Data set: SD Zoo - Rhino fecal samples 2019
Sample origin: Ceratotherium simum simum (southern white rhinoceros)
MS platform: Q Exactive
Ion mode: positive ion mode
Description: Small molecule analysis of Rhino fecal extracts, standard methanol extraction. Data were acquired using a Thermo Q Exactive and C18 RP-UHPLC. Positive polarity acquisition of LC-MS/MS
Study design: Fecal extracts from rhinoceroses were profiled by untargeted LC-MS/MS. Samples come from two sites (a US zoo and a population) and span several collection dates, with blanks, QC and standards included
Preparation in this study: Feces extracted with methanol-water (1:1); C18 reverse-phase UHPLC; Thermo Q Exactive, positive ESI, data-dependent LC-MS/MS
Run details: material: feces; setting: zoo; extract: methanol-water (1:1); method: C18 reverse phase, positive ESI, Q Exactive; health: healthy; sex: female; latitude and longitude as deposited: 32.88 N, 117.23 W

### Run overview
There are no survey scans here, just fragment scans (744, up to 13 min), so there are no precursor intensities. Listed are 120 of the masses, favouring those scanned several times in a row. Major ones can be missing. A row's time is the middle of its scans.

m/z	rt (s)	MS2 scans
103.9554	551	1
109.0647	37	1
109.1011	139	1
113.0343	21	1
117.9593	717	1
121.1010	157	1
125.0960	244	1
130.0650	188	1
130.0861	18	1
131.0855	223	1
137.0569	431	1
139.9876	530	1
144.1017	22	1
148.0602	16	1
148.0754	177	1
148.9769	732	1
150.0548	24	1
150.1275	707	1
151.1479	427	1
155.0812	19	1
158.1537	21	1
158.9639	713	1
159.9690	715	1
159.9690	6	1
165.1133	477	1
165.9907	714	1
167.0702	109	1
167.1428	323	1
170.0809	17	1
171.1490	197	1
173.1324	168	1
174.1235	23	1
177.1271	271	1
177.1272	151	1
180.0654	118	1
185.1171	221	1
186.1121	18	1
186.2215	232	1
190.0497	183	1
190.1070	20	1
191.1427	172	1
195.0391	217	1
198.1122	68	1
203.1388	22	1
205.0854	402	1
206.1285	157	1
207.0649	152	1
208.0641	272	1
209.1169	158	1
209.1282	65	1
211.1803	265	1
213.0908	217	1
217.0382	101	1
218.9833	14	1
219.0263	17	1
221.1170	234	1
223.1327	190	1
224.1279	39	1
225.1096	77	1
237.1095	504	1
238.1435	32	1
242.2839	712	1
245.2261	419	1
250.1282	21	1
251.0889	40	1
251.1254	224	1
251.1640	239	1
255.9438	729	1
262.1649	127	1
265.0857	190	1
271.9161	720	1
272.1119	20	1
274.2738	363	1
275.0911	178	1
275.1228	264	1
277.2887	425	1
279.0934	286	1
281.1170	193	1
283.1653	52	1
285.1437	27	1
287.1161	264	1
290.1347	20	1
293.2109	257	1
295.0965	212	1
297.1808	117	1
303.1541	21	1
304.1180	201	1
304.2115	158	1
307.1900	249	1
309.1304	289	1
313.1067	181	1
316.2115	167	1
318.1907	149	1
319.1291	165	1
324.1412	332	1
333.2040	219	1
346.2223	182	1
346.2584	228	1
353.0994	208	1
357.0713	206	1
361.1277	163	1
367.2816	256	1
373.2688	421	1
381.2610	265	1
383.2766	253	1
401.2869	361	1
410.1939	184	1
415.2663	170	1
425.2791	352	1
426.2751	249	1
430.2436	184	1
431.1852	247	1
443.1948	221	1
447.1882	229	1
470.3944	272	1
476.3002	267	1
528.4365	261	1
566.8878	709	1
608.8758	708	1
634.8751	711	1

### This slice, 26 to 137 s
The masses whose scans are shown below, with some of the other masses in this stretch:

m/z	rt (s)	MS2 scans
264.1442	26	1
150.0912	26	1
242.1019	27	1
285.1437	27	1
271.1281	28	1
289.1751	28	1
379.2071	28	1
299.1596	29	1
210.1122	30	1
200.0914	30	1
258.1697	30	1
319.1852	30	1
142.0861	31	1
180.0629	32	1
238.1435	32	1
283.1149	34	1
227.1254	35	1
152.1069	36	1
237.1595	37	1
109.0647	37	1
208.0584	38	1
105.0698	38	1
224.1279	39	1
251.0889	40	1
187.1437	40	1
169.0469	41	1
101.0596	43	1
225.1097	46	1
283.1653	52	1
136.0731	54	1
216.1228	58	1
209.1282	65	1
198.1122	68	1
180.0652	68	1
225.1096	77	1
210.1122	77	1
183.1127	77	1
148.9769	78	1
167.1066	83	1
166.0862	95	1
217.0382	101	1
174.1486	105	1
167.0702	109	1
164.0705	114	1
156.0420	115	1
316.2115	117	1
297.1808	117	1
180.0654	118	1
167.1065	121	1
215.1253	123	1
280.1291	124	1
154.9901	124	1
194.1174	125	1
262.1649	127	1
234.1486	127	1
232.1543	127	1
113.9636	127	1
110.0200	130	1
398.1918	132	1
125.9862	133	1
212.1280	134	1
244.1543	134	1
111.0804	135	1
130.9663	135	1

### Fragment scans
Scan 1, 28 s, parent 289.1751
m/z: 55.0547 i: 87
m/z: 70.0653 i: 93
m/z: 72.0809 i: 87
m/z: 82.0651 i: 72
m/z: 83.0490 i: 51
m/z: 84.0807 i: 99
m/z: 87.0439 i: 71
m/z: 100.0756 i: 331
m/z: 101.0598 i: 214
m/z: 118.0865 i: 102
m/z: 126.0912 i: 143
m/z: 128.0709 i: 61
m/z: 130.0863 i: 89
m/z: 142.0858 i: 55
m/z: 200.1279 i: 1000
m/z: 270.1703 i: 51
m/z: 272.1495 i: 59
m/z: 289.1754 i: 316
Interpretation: Ion C13H25N2O5+, likely [M+H]+ of C13H24N2O5; structure open. A better scan would help confirm this.
Assigned peaks: 55.0547: C4H7+; 70.0653: C4H8N+; 72.0809: C4H10N+; 82.0651: C5H8N+; 83.0490: C5H7O+; 84.0807: C5H10N+; 87.0439: C4H7O2+; 100.0756: C5H10NO+; 101.0598: C5H9O2+; 118.0865: C5H12NO2+; 126.0912: C7H12NO+; 128.0709: C6H10NO2+; 130.0863: C6H12NO2+; 142.0858: C7H12NO2+; 200.1279: C10H18NO3+; 272.1495: C13H22NO5+; 289.1754: C13H25N2O5+ precursor

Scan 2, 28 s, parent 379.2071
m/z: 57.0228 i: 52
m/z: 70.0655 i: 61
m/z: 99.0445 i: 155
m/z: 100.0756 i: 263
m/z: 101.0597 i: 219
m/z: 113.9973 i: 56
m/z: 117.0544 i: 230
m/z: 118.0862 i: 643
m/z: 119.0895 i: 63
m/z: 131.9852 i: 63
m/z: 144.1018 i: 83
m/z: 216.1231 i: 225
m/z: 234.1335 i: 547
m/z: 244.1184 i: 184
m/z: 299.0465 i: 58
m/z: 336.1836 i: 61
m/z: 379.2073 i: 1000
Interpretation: Ion C16H31N2O8+, likely [M+H]+ of C16H30N2O8; structure open.
Assigned peaks: 70.0655: C4H8N+; 99.0445: C5H7O2+; 100.0756: C5H10NO+; 101.0597: C5H9O2+; 117.0544: C5H9O3+; 118.0862: C5H12NO2+; 144.1018: C7H14NO2+; 216.1231: C10H18NO4+; 234.1335: C10H20NO5+; 244.1184: C11H18NO5+; 379.2073: C16H31N2O8+ precursor

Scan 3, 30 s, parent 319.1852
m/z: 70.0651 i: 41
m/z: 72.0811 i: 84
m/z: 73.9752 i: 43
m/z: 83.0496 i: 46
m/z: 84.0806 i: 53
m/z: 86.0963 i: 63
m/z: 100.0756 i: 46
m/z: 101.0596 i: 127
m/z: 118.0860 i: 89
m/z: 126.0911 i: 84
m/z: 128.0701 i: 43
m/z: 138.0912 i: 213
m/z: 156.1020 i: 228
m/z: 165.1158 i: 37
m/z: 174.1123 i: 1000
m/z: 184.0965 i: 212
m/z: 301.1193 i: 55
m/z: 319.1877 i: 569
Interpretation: Small ions: 174.1123 C8H16NO3+, 156.1020 C8H14NO2+, 138.0912 C8H12NO+, 126.0911 C7H12NO+, 118.0860 C5H12NO2+, 101.0596 C5H9O2+, 86.0963 C5H12N+, 84.0806 C5H10N+, 72.0811 C4H10N+. Tentative formulas, best first: C14H27N2O6+ 0.13. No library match.

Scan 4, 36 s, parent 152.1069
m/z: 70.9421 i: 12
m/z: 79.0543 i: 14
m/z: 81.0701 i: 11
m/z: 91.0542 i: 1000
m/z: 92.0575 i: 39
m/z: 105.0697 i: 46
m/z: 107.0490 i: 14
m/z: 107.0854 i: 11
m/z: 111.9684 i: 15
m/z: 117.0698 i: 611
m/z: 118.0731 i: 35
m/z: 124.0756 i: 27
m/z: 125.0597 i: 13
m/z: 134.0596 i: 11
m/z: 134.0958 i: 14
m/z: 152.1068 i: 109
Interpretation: Ion formula C9H14NO+; adduct and structure open.
Assigned peaks: 91.0542: C7H7+; 105.0697: C8H9+; 117.0698: C9H9+; 152.1068: C9H14NO+ precursor

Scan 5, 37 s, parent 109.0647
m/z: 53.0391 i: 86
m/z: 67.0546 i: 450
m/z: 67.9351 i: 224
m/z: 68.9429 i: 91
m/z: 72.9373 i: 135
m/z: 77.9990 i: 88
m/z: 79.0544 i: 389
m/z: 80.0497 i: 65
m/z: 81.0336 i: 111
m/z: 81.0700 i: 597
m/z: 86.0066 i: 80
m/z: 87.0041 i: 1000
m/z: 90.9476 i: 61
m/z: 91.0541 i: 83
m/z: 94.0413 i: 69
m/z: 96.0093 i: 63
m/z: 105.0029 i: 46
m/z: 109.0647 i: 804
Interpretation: Ion formula C7H9O+; adduct and structure open.
Assigned peaks: 53.0391: C4H5+; 67.0546: C5H7+; 79.0544: C6H7+; 81.0336: C5H5O+; 81.0700: C6H9+; 91.0541: C7H7+; 109.0647: C7H9O+ precursor

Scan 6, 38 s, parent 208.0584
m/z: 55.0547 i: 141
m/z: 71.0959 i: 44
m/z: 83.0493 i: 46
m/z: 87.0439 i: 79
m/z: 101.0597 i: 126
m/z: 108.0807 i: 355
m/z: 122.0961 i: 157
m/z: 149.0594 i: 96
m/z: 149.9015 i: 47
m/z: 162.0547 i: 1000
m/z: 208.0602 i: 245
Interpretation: Ion C10H10NO4+, likely [M+H]+ of C10H9NO4; structure open.
Assigned peaks: 55.0547: C4H7+; 83.0493: C5H7O+; 87.0439: C4H7O2+; 108.0807: C7H10N+; 149.0594: C9H9O2+; 162.0547: C9H8NO2+; 208.0602: C10H10NO4+ precursor

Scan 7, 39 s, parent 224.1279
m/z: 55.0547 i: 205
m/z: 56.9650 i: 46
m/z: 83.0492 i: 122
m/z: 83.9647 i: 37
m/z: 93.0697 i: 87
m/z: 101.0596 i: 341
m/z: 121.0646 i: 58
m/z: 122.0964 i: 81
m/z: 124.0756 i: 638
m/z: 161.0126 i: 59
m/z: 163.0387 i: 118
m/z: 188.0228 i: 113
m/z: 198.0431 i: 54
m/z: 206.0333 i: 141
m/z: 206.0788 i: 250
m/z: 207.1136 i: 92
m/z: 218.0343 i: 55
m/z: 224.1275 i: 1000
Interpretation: Ion formula C12H18NO3+; adduct and structure open.
Assigned peaks: 55.0547: C4H7+; 83.0492: C5H7O+; 93.0697: C7H9+; 101.0596: C5H9O2+; 121.0646: C8H9O+; 122.0964: C8H12N+; 124.0756: C7H10NO+; 224.1275: C12H18NO3+ precursor

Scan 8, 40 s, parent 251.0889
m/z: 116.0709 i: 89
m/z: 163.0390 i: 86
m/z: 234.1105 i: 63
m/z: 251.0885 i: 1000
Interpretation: Best ion formula, uncertain: C11H16NaO5+. Another ion of the same compound would help confirm this.

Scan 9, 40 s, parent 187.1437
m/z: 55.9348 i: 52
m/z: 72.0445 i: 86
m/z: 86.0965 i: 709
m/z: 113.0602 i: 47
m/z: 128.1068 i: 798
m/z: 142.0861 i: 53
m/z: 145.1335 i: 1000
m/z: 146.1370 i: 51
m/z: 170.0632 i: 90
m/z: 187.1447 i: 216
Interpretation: N-(5-acetamidopentyl)acetamide, CC(=O)NCCCCCNC(C)=O; C9H18N2O2, [M+H]+. No standard was run.
Structure candidates for C9H18N2O2 [M+H]+, most likely first: N-(5-acetamidopentyl)acetamide, CC(=O)NCCCCCNC(C)=O: 0.99; none of these: 0.01
Assigned peaks: 72.0445: C3H6NO+; 86.0965: C5H12N+; 113.0602: C6H9O2+; 128.1068: C7H14NO+ (piece *CCCCCNC(C)=O); 142.0861: C7H12NO2+; 145.1335: C7H17N2O+; 187.1447: C9H19N2O2+ precursor

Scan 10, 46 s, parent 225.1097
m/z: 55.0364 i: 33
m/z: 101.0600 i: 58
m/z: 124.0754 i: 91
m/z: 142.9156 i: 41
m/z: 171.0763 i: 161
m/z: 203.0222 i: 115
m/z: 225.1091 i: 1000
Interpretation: Small ions: 171.0763 C7H11N2O3+, 101.0600 C5H9O2+. No confident formula. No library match.

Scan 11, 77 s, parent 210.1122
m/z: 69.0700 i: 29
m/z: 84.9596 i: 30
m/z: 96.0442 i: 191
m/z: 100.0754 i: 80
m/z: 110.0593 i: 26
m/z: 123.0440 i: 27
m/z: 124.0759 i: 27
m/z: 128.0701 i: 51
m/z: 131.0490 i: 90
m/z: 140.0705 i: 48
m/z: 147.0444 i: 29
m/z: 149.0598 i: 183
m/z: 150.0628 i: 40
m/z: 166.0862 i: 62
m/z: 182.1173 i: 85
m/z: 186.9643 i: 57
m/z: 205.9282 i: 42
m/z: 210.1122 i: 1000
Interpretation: Ion formula C11H16NO3+; adduct and structure open.
Assigned peaks: 69.0700: C5H9+; 96.0442: C5H6NO+; 100.0754: C5H10NO+; 110.0593: C6H8NO+; 123.0440: C7H7O2+; 124.0759: C7H10NO+; 128.0701: C6H10NO2+; 131.0490: C9H7O+; 140.0705: C7H10NO2+; 147.0444: C9H7O2+; 149.0598: C9H9O2+; 166.0862: C9H12NO2+; 182.1173: C10H16NO2+; 210.1122: C11H16NO3+ precursor

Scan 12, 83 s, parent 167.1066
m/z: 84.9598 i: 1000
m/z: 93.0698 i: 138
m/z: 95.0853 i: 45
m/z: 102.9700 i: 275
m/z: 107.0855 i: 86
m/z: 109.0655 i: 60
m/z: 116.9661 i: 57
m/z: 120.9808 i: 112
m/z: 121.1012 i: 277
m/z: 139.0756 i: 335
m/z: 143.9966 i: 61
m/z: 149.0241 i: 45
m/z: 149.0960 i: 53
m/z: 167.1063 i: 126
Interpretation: Ion formula C10H15O2+; adduct and structure open. Some main peaks are unassigned, so the spectrum may be mixed.

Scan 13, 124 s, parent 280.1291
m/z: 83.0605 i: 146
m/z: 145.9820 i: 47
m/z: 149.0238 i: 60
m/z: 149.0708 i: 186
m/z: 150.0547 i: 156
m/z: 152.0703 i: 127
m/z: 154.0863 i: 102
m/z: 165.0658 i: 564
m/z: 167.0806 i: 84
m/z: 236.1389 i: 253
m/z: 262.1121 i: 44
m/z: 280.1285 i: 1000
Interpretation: Level 4: C13H17N3O4 | [M+H]+.
Assigned peaks: 83.0605: C4H7N2+; 149.0238: C8H5O3+; 149.0708: C8H9N2O+; 150.0547: C8H8NO2+; 152.0703: C8H10NO2+; 154.0863: C8H12NO2+; 165.0658: C8H9N2O2+; 167.0806: C8H11N2O2+; 236.1389: C12H18N3O2+; 280.1285: C13H18N3O4+ precursor

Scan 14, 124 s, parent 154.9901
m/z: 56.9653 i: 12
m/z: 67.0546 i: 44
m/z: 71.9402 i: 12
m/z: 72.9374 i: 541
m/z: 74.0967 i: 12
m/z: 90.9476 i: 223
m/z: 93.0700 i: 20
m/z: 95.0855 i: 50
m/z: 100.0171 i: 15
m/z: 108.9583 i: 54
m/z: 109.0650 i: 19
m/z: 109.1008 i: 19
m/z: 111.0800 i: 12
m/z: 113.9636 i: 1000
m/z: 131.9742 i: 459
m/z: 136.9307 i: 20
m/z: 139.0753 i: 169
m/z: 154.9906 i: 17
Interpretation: Likely inorganic or metal-containing ion.

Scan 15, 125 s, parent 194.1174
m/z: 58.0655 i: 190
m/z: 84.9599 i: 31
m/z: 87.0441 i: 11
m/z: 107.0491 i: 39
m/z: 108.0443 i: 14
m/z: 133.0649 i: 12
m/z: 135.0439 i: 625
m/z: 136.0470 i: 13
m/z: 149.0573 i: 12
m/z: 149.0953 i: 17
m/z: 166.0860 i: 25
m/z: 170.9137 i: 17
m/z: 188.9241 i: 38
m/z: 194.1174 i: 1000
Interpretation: Tentatively (4-carboxyphenyl)methyl-trimethylazanium, C[N+](C)(C)Cc1ccc(C(=O)O)cc1 (C11H16NO2, [M]+).
Structure candidates for C11H16NO2 [M]+, most likely first: (4-carboxyphenyl)methyl-trimethylazanium, C[N+](C)(C)Cc1ccc(C(=O)O)cc1: 0.57; (3-carboxyphenyl)methyl-trimethylazanium, C[N+](C)(C)Cc1cccc(C(=O)O)c1: 0.06; none of these: 0.37
Assigned peaks: 58.0655: C3H8N+; 107.0491: C7H7O+; 135.0439: C8H7O2+; 194.1174: C11H16NO2+ precursor

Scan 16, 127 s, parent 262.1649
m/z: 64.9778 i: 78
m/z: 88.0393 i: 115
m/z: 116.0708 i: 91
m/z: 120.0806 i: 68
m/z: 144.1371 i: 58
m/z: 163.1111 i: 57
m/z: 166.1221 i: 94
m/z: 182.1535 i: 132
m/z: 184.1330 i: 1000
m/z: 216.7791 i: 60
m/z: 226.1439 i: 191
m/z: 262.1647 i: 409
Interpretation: Ion C12H24NO5+, likely [M+H]+ of C12H23NO5; structure open.
Assigned peaks: 88.0393: C3H6NO2+; 116.0708: C5H10NO2+; 120.0806: C8H10N+; 163.1111: C11H15O+; 166.1221: C10H16NO+; 182.1535: C11H20NO+; 184.1330: C10H18NO2+; 226.1439: C12H20NO3+; 262.1647: C12H24NO5+ precursor

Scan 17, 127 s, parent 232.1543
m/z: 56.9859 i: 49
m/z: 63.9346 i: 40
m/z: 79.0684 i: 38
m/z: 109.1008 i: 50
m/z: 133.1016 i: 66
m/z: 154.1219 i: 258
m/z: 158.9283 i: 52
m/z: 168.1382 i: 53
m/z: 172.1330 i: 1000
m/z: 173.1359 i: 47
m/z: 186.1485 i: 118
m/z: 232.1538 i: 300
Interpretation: Ion formula C11H22NO4+; adduct and structure open.
Assigned peaks: 109.1008: C8H13+; 133.1016: C10H13+; 154.1219: C9H16NO+; 168.1382: C10H18NO+; 172.1330: C9H18NO2+; 186.1485: C10H20NO2+; 232.1538: C11H22NO4+ precursor

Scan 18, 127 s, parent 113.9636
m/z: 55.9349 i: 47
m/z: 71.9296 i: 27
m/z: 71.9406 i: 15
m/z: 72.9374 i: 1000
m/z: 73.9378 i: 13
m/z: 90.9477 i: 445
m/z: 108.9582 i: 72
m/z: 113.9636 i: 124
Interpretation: Likely inorganic or metal-containing ion.

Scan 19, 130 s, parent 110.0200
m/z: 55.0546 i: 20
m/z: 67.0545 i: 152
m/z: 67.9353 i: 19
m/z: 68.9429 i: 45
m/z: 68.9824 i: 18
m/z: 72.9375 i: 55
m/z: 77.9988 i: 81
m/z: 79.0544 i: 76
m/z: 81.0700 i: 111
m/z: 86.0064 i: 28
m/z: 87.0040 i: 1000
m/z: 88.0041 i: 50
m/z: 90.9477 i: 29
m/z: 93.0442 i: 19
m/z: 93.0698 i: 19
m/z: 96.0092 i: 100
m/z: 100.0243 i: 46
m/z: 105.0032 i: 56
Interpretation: Likely inorganic or metal-containing ion. A better scan would help confirm this.

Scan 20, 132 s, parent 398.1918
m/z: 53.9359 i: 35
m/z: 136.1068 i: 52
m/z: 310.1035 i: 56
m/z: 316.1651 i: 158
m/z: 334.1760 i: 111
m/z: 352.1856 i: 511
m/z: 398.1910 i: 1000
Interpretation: Mass differences fit CH2O2 to 352.1856, CH2O2 + H2O to 334.1760. Tentative formulas, best first: C18H28N3O7+ 0.90. If right, neutral C18H27N3O7, [M+H]+. Assuming C18H28N3O7+: fragment formulas: 352.1856 C17H26N3O5+, 334.1760 C17H24N3O4+, 316.1651 C17H22N3O3+, 310.1035 C13H16N3O6+. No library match.

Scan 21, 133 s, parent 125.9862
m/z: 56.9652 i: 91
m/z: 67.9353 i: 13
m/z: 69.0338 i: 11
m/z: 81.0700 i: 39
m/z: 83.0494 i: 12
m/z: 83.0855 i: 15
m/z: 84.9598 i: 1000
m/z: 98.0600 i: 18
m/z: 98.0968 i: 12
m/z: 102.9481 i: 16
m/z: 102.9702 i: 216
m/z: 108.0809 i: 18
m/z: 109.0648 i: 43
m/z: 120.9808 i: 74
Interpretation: Probably not a sample metabolite as such: calcium adduct ion, CaC3H4NO2+.

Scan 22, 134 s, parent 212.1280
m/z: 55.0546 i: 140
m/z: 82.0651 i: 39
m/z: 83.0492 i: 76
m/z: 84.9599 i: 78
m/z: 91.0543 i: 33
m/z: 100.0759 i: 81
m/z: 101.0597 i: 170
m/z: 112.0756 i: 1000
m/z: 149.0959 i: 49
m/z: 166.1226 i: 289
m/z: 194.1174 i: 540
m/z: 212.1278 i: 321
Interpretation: Ion formula C11H18NO3+; adduct and structure open.
Assigned peaks: 55.0546: C4H7+; 83.0492: C5H7O+; 100.0759: C5H10NO+; 101.0597: C5H9O2+; 112.0756: C6H10NO+; 149.0959: C10H13O+; 166.1226: C10H16NO+; 194.1174: C11H16NO2+; 212.1278: C11H18NO3+ precursor

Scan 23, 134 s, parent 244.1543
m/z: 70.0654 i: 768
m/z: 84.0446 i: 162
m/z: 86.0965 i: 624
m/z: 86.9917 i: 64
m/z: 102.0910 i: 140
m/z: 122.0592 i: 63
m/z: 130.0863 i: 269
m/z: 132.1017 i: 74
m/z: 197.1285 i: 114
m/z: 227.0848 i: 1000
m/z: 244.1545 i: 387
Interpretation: Best ion formula, uncertain: C12H22NO4+. Class: Carboxylic acids and derivatives.
Assigned peaks: 70.0654: C4H8N+; 84.0446: C4H6NO+; 86.0965: C5H12N+; 102.0910: C5H12NO+; 122.0592: C7H8NO+; 130.0863: C6H12NO2+; 132.1017: C6H14NO2+; 244.1545: C12H22NO4+ precursor

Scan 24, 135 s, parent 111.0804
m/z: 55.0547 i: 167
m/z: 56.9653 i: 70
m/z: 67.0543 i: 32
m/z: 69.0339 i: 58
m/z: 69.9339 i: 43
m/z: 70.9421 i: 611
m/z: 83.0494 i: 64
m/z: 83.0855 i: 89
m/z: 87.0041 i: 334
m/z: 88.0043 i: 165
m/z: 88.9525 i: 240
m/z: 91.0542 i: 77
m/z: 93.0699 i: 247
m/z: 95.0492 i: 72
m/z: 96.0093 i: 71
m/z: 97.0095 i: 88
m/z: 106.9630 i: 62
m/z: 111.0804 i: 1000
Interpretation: Ion formula C7H11O+; adduct and structure open.

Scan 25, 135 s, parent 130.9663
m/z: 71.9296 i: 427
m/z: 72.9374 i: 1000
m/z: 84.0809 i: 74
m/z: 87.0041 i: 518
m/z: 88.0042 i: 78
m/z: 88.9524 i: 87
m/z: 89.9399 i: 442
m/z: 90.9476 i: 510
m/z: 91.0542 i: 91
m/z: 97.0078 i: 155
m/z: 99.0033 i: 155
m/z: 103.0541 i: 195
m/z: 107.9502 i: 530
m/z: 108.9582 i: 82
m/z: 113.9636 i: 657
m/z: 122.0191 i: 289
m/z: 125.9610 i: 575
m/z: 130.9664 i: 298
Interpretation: Probably not a sample metabolite as such: iron adduct ion, FeC2H5NO2+.

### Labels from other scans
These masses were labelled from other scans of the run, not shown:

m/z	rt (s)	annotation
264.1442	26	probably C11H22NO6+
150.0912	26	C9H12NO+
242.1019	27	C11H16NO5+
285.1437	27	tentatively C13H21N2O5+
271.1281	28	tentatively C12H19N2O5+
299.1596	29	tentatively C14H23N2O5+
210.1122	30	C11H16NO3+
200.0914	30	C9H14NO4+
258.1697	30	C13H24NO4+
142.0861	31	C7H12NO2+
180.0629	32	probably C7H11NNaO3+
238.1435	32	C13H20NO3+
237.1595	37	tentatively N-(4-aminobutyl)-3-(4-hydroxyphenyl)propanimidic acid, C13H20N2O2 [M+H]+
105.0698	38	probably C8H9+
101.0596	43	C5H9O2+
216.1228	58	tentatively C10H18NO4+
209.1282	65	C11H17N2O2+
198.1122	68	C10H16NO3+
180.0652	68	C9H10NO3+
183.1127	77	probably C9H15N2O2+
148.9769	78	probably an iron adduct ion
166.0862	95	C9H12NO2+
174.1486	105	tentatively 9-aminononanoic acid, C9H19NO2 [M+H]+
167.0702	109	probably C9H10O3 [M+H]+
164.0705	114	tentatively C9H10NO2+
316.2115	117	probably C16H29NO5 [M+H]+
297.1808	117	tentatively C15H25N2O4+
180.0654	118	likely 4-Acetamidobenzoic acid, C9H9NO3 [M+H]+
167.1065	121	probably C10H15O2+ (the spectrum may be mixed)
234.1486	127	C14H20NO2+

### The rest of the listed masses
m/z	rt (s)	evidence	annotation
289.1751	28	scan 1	probably C13H24N2O5 [M+H]+
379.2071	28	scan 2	probably C16H30N2O8 [M+H]+
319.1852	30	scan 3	not assigned
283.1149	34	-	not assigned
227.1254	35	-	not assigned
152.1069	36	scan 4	C9H14NO+
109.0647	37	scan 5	C7H9O+
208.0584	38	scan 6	probably C10H9NO4 [M+H]+
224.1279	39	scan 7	C12H18NO3+
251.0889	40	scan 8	tentatively C11H16NaO5+
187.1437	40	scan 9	N-(5-acetamidopentyl)acetamide, C9H18N2O2 [M+H]+
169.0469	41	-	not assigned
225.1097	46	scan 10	not assigned
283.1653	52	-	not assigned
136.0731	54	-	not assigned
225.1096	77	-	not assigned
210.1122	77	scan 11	C11H16NO3+
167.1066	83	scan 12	probably C10H15O2+ (the spectrum may be mixed)
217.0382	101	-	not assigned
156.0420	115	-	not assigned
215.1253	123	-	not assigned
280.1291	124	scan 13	probably C13H17N3O4 [M+H]+
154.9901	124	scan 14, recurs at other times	probably an inorganic or metal-containing ion (perhaps background, or a peak's tail)
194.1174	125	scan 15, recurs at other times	tentatively (4-carboxyphenyl)methyl-trimethylazanium, C11H16NO2 [M]+, usually a lab contaminant (perhaps background, or a peak's tail)
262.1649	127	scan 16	probably C12H23NO5 [M+H]+
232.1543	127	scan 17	C11H22NO4+
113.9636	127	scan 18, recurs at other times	probably an inorganic or metal-containing ion (perhaps background, or a peak's tail)
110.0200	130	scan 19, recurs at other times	probably an inorganic or metal-containing ion (perhaps background, or a peak's tail)
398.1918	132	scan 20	not assigned
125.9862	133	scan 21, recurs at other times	probably a calcium adduct ion (perhaps background, or a peak's tail)
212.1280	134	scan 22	C11H18NO3+
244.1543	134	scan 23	tentatively C12H22NO4+
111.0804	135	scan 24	probably C7H11O+
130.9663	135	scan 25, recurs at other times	probably an iron adduct ion (perhaps background, or a peak's tail)